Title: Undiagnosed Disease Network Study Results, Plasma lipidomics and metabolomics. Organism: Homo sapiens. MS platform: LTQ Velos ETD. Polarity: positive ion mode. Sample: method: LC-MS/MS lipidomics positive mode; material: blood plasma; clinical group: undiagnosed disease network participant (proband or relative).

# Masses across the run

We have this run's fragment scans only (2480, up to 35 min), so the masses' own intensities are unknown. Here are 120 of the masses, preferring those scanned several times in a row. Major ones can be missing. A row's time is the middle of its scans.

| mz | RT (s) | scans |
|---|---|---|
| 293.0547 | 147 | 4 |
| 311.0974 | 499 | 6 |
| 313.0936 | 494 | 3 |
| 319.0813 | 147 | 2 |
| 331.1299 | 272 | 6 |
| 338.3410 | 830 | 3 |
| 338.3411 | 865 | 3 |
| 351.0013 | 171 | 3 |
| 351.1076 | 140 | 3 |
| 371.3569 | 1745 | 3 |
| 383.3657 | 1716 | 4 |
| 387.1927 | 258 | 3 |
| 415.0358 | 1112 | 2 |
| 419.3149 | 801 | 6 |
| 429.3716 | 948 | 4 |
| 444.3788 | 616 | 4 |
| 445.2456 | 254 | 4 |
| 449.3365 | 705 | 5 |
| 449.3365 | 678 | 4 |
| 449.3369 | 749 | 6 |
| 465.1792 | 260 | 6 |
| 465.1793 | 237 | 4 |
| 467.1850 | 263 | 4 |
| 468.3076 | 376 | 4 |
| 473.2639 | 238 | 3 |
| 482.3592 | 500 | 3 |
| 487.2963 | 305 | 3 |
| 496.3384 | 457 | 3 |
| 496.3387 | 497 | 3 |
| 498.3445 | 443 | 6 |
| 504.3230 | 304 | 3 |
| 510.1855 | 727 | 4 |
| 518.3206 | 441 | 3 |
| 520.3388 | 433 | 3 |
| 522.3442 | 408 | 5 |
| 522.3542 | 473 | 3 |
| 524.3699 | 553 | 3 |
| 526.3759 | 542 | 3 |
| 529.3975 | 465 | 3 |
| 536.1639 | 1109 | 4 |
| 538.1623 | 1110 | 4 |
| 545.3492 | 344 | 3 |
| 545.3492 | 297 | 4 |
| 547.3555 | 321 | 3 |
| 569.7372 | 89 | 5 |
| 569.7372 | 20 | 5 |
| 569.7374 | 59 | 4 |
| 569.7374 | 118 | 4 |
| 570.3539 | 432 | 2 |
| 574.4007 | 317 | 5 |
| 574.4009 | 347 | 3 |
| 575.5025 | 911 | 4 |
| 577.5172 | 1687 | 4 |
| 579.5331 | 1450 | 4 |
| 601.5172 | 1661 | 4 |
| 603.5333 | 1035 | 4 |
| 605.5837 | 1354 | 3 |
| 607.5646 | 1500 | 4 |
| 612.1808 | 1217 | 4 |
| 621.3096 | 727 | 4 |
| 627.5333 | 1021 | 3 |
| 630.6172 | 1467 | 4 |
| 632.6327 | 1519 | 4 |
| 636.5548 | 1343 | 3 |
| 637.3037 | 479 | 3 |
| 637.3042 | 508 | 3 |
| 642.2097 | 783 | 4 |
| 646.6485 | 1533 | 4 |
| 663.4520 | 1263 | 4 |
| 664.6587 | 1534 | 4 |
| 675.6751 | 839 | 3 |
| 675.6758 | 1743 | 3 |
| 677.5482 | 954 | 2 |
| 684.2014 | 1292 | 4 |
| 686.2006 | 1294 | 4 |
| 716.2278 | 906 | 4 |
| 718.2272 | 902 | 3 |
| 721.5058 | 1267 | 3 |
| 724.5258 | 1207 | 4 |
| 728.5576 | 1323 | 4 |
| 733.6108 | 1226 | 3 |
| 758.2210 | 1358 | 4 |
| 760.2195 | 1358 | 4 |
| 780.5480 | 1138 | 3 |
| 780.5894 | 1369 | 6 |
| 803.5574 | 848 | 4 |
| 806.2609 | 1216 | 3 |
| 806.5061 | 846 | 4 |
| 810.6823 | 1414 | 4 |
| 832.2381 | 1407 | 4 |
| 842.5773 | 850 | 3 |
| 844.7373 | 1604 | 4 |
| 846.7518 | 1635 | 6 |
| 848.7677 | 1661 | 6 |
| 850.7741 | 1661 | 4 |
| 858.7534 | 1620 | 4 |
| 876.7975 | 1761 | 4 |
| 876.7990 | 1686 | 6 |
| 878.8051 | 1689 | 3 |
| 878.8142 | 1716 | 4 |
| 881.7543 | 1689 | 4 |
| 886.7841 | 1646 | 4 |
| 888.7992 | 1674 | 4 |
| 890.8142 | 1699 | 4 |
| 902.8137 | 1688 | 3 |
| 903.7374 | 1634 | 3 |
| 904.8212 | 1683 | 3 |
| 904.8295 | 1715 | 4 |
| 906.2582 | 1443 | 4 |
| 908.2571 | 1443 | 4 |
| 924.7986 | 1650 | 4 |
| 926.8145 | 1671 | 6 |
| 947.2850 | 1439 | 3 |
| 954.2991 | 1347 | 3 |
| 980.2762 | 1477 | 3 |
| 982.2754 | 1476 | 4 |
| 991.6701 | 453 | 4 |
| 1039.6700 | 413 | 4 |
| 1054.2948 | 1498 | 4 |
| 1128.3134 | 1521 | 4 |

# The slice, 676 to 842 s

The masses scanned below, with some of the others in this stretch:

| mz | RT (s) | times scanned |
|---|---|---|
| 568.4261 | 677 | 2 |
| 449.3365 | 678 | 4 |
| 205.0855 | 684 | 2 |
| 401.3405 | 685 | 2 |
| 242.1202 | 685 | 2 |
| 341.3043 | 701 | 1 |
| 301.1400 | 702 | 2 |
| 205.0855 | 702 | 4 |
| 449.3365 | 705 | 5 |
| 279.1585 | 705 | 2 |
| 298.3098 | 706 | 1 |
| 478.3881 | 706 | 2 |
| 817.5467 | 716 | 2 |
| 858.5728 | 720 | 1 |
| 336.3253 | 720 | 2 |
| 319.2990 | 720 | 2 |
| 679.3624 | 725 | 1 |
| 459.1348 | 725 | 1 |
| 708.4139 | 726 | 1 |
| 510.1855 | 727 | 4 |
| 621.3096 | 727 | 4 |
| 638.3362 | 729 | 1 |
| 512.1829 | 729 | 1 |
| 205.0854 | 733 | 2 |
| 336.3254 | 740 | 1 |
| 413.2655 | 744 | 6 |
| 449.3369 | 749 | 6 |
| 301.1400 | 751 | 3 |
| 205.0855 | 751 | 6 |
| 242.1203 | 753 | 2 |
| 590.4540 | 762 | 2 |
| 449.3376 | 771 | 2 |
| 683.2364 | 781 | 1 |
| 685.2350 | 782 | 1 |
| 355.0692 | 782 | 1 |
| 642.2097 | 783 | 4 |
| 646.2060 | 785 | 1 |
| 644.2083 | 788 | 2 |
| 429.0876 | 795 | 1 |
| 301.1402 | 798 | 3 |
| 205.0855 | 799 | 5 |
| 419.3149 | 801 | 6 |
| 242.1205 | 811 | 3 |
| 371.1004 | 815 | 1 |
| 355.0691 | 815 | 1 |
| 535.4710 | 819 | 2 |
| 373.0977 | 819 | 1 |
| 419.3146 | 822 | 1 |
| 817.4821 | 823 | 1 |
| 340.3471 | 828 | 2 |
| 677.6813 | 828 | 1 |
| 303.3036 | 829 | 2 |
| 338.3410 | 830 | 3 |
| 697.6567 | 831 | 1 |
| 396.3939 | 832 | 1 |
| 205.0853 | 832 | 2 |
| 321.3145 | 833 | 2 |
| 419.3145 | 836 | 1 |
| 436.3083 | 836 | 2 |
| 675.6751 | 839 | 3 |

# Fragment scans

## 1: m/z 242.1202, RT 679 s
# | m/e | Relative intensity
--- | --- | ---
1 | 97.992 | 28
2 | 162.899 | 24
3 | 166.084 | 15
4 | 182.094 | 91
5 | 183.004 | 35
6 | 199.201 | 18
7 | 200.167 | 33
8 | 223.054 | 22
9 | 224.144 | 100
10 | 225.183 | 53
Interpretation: Unknown.

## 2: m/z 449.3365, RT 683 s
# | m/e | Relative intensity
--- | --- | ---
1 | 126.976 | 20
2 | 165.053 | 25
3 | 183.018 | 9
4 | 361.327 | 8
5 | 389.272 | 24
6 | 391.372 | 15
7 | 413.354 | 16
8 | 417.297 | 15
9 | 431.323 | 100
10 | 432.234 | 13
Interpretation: Tentative composition C26H45N2O4+. A better scan would help confirm this.

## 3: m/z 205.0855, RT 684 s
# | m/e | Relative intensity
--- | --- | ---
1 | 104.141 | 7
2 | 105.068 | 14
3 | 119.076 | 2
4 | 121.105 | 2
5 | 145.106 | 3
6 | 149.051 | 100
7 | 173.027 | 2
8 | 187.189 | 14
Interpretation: Tentative composition C12H13O3+. A better scan would help confirm this. Some main peaks are unassigned, so the spectrum may be mixed.

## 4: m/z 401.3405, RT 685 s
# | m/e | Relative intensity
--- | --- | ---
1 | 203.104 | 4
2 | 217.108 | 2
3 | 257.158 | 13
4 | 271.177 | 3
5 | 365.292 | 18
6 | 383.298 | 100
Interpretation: Composition C27H45O2+; not identified further. A better scan would help confirm this. Some main peaks are unassigned, so the spectrum may be mixed.

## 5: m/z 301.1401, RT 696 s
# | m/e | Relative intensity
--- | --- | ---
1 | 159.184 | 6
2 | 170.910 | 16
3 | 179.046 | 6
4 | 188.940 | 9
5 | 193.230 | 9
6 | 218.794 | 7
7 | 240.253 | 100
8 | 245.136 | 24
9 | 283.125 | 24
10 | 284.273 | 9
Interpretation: Tentative composition C16H22NaO4+. A better scan would help confirm this.

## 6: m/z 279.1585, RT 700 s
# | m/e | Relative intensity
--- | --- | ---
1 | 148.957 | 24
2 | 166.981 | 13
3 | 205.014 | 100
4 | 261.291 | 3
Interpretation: Composition C16H23O4+; not identified further. A better scan would help confirm this. Some main peaks are unassigned, so the spectrum may be mixed.

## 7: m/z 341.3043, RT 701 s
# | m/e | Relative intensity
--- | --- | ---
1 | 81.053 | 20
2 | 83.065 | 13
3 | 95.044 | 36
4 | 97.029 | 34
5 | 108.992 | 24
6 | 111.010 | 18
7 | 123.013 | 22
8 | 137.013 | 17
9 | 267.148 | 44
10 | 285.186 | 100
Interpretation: Composition C21H41O3+; not identified further. A better scan would help confirm this. Some main peaks are unassigned, so the spectrum may be mixed.

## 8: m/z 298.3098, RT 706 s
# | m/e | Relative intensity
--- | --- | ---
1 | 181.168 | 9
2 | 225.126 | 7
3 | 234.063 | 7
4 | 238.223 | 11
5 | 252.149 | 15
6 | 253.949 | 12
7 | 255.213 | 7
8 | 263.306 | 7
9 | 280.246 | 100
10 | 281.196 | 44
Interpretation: Tentative composition C19H40NO+. Some main peaks are unassigned, so the spectrum may be mixed.

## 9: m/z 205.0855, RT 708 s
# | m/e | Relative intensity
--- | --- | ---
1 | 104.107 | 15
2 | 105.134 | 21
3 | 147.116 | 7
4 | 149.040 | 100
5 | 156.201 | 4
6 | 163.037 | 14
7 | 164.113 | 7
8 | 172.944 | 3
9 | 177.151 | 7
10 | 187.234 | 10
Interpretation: Tentative composition C12H13O3+. A better scan would help confirm this. Some main peaks are unassigned, so the spectrum may be mixed.

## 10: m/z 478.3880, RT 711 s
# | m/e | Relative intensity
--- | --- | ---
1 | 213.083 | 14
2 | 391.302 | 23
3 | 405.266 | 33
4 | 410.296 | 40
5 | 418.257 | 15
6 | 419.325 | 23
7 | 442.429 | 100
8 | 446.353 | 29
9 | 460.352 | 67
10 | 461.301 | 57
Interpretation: Tentative composition C29H52NO4+. Some main peaks are unassigned, so the spectrum may be mixed.

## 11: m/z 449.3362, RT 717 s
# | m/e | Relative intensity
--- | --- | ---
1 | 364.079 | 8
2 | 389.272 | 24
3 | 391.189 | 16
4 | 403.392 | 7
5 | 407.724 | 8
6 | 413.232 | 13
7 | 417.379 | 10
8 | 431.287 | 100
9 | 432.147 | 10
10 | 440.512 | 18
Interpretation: Tentative composition C26H45N2O4+. A better scan would help confirm this. Some main peaks are unassigned, so the spectrum may be mixed.

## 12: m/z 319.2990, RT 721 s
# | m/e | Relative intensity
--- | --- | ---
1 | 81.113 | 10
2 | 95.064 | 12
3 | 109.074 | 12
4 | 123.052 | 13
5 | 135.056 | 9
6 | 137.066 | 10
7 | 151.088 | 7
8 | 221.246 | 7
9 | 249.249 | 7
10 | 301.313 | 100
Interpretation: Composition C22H39O+; not identified further. A better scan would help confirm this. Some main peaks are unassigned, so the spectrum may be mixed.

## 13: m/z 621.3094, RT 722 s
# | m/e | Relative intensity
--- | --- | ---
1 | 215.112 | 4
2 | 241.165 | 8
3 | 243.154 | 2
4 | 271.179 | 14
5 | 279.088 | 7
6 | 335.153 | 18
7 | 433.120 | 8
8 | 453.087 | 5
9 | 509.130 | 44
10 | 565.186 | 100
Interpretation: Composition C33H51O7P2+; not identified further. A better scan would help confirm this. Some main peaks are unassigned, so the spectrum may be mixed.

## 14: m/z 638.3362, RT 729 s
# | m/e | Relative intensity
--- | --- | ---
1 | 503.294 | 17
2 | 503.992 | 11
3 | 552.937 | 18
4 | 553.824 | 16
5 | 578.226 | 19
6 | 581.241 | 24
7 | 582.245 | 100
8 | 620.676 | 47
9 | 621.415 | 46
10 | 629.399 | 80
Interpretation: Tentative composition C33H54NO7P2+. This ion alone may not settle the call. Some main peaks are unassigned, so the spectrum may be mixed.

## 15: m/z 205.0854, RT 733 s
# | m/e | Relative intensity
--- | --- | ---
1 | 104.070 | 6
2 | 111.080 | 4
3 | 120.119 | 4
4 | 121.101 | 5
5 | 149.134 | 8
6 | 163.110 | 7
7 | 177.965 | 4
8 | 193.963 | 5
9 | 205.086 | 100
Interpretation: Tentative composition C12H13O3+. A better scan would help confirm this.

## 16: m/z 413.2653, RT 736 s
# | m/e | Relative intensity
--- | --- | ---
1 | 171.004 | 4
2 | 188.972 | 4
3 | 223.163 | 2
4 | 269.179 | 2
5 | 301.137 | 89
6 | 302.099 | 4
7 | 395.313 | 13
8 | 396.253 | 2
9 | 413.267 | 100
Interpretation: Tentative composition C24H38NaO4+.

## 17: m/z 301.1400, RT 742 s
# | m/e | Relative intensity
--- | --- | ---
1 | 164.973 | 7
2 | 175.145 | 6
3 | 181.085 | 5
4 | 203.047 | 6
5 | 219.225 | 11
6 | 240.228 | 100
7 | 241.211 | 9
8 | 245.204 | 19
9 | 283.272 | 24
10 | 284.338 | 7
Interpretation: Tentative composition C16H22NaO4+. A better scan would help confirm this. Some main peaks are unassigned, so the spectrum may be mixed.

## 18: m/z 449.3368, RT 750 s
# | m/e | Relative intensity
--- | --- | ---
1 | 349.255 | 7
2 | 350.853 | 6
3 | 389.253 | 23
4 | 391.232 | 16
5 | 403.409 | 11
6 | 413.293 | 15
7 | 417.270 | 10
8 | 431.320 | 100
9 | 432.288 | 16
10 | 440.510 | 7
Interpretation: Tentative composition C26H45N2O4+. A better scan would help confirm this.

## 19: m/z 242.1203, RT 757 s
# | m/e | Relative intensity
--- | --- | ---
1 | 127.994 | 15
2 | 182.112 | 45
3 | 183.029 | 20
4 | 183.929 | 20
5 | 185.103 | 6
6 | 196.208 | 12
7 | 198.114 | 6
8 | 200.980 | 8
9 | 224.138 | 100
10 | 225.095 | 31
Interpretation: Tentative composition C12H20NO2S+. A better scan would help confirm this. Some main peaks are unassigned, so the spectrum may be mixed.

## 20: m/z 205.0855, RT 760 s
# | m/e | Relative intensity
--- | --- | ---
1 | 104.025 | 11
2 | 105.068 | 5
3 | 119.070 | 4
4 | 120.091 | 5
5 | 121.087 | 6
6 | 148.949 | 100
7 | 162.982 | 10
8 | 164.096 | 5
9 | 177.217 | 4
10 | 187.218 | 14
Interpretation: Tentative composition C12H13O3+. A better scan would help confirm this. Some main peaks are unassigned, so the spectrum may be mixed.

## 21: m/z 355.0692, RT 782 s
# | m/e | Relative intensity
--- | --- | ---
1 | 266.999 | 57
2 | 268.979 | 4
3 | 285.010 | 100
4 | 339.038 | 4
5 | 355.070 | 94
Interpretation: Likely siloxane background ion. Estimated probability 0.95.

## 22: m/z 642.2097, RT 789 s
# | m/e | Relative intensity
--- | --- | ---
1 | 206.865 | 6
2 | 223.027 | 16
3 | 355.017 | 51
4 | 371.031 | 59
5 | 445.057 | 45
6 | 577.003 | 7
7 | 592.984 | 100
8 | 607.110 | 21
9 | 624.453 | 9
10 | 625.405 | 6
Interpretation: Likely siloxane background ion. A better scan would help confirm this. Estimated probability 0.93.

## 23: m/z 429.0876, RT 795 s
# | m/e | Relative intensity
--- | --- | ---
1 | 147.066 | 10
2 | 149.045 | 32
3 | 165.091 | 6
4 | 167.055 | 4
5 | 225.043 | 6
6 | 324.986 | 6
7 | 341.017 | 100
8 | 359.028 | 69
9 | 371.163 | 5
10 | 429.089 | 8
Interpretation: Likely siloxane background ion. Estimated probability 0.95.

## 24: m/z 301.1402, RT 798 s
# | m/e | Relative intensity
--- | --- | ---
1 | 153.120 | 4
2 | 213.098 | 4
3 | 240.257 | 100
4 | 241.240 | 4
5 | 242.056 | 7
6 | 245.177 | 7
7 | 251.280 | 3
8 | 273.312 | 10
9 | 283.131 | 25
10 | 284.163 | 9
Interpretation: Composition C16H22NaO4+; not identified further. This ion alone may not settle the call.

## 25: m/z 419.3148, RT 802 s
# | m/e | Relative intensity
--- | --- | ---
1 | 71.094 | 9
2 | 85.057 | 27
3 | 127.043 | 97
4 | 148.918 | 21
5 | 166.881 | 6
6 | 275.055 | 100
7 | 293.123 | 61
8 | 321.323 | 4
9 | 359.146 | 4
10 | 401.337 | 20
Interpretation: Tentative composition C26H43O4+. Some main peaks are unassigned, so the spectrum may be mixed.

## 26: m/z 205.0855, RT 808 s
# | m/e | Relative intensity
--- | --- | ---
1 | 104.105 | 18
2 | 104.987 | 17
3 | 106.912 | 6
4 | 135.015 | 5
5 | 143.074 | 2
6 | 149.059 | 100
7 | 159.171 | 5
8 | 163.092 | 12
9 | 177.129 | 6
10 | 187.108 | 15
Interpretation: Tentative composition C12H13O3+. A better scan would help confirm this. Estimated probability 0.83.
Peak assignments:
- 149.059 C9H9O2+ (loss of C3H4O)

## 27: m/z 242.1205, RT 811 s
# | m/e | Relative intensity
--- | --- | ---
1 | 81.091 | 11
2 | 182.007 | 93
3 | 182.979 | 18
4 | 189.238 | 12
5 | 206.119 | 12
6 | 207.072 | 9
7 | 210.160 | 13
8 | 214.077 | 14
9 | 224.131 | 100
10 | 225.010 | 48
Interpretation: Tentative composition C12H20NO2S+. A better scan would help confirm this. Some main peaks are unassigned, so the spectrum may be mixed.

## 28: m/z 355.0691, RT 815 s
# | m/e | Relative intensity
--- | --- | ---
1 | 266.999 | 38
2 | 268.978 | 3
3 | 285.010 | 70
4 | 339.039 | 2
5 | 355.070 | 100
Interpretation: Likely siloxane background ion. Estimated probability 0.95.

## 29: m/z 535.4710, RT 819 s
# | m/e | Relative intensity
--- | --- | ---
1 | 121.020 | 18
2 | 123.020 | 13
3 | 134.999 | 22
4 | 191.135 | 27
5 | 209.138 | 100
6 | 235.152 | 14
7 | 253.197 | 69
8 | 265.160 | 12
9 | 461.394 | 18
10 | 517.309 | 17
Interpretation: Tentative composition C34H63O4+. A better scan would help confirm this. Some main peaks are unassigned, so the spectrum may be mixed.

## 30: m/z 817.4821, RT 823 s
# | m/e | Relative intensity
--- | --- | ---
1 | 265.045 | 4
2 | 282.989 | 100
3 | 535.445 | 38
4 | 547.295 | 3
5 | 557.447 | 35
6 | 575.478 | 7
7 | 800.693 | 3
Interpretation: Composition C40H75NaO13P+; not identified further. A better scan would help confirm this.

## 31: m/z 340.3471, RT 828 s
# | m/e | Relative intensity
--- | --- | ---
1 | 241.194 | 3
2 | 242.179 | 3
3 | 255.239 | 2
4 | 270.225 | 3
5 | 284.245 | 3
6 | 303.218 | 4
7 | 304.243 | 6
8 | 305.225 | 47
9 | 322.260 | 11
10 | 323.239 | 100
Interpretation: Tentative composition C22H44NO+. What was isolated is the M+2 isotope of that ion.

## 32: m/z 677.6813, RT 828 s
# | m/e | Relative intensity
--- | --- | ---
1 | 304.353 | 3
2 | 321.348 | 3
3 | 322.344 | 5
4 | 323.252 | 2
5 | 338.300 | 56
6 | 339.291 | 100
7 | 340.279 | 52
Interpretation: Composition C44H87N2O2+; not identified further. What was isolated is the M+2 isotope of that ion.

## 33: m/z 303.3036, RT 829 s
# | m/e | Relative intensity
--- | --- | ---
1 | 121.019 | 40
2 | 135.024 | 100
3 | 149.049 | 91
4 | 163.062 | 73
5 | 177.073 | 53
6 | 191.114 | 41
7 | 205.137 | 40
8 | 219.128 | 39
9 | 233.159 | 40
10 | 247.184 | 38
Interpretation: Composition C22H39+; not identified further. A better scan would help confirm this. Some main peaks are unassigned, so the spectrum may be mixed.

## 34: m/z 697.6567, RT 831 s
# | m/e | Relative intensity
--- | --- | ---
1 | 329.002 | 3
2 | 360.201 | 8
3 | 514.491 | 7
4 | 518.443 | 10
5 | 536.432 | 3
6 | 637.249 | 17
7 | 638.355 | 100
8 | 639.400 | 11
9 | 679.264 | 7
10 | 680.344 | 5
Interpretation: Composition C44H86N2NaO2+; not identified further. This ion alone may not settle the call. Some main peaks are unassigned, so the spectrum may be mixed.

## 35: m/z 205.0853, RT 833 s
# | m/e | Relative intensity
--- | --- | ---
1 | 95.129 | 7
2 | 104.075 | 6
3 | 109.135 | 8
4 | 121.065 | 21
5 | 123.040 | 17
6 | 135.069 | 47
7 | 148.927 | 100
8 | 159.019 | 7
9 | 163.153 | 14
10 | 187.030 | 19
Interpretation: Composition C12H13O3+; not identified further. A better scan would help confirm this. Some main peaks are unassigned, so the spectrum may be mixed.

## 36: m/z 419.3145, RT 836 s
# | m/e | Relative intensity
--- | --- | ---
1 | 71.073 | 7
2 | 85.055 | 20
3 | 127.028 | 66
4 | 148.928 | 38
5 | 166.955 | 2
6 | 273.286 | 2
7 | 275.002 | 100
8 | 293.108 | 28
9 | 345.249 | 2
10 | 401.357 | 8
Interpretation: Composition C26H43O4+; not identified further. A better scan would help confirm this. Some main peaks are unassigned, so the spectrum may be mixed.

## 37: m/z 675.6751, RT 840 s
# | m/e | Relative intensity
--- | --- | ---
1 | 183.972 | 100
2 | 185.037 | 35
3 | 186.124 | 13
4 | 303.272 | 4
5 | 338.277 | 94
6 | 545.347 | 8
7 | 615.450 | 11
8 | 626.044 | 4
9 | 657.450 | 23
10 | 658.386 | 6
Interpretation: Composition C44H87N2O2+; not identified further. A better scan would help confirm this. Some main peaks are unassigned, so the spectrum may be mixed.

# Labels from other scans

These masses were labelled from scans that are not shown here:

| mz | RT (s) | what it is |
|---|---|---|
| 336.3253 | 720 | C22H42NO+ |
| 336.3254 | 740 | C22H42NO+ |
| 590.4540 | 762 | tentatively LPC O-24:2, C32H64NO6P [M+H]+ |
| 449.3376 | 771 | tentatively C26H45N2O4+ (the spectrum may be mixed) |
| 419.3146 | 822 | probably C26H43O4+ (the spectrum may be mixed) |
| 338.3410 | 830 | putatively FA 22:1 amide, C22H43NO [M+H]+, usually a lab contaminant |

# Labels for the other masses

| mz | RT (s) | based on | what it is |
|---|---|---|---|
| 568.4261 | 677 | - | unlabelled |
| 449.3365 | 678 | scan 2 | tentatively C26H45N2O4+ |
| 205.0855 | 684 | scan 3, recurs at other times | tentatively C12H13O3+ (the spectrum may be mixed) (perhaps background, or a peak's tail) |
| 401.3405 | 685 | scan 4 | probably C27H45O2+ (the spectrum may be mixed) |
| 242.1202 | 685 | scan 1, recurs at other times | unlabelled (perhaps background, or a peak's tail) |
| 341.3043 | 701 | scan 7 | probably C21H41O3+ (the spectrum may be mixed) |
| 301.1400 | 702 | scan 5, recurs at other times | tentatively C16H22NaO4+ (perhaps background, or a peak's tail) |
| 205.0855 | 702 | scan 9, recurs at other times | tentatively C12H13O3+ (the spectrum may be mixed) (perhaps background, or a peak's tail) |
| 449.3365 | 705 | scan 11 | tentatively C26H45N2O4+ (the spectrum may be mixed) |
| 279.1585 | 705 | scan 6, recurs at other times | probably C16H23O4+ (the spectrum may be mixed) (perhaps background, or a peak's tail) |
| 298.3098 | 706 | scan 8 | tentatively C19H40NO+ (the spectrum may be mixed) |
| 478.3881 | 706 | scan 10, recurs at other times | tentatively C29H52NO4+ (the spectrum may be mixed) (perhaps background, or a peak's tail) |
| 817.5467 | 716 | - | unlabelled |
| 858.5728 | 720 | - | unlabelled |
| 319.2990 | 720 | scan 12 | probably C22H39O+ (the spectrum may be mixed) |
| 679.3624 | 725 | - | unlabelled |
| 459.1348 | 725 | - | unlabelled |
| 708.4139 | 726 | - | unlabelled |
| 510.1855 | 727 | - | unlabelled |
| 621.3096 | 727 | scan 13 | probably C33H51O7P2+ (the spectrum may be mixed) |
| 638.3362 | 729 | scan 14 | tentatively C33H54NO7P2+ (the spectrum may be mixed) |
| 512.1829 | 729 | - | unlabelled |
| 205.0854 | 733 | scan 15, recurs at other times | tentatively C12H13O3+ (perhaps background, or a peak's tail) |
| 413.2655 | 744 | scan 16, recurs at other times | tentatively C24H38NaO4+ (perhaps background, or a peak's tail) |
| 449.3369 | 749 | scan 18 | tentatively C26H45N2O4+ |
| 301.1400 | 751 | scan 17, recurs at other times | tentatively C16H22NaO4+ (the spectrum may be mixed) (perhaps background, or a peak's tail) |
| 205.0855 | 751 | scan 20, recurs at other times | tentatively C12H13O3+ (the spectrum may be mixed) (perhaps background, or a peak's tail) |
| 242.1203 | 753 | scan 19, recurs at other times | tentatively C12H20NO2S+ (the spectrum may be mixed) (perhaps background, or a peak's tail) |
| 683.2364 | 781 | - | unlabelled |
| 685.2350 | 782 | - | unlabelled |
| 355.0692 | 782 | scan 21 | probably a siloxane background ion |
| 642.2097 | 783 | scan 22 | probably a siloxane background ion |
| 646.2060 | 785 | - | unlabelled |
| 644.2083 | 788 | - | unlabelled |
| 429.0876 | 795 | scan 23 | probably a siloxane background ion |
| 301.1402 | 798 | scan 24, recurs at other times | probably C16H22NaO4+ (perhaps background, or a peak's tail) |
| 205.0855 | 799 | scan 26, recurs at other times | tentatively C12H13O3+ (perhaps background, or a peak's tail) |
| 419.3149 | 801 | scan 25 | tentatively C26H43O4+ (the spectrum may be mixed) |
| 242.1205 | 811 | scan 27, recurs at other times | tentatively C12H20NO2S+ (the spectrum may be mixed) (perhaps background, or a peak's tail) |
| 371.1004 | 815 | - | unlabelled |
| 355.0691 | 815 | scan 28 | probably a siloxane background ion |
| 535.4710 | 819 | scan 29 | tentatively C34H63O4+ (the spectrum may be mixed) |
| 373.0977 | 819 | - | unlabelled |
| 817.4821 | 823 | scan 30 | probably C40H75NaO13P+ |
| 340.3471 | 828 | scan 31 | perhaps an isotope peak of C22H44NO+ |
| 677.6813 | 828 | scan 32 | perhaps an isotope peak of C44H87N2O2+ |
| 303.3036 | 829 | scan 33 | probably C22H39+ (the spectrum may be mixed) |
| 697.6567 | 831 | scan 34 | probably C44H86N2NaO2+ (the spectrum may be mixed) |
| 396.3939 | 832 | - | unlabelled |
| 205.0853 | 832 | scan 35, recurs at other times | probably C12H13O3+ (the spectrum may be mixed) (perhaps background, or a peak's tail) |
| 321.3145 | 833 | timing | probably [M+H-NH3]+ of the molecule that gives 338.3410 (putatively FA 22:1 amide), usually a lab contaminant |
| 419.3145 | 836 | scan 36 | probably C26H43O4+ (the spectrum may be mixed) |
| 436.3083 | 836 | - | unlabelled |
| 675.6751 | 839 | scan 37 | probably C44H87N2O2+ (the spectrum may be mixed) |

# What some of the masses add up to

- At 830 s, 2 masses probably come from one molecule, putatively FA 22:1 amide (C22H43NO), usually a lab contaminant: 338.3410 [M+H]+ and 321.3145 [M+H-NH3]+.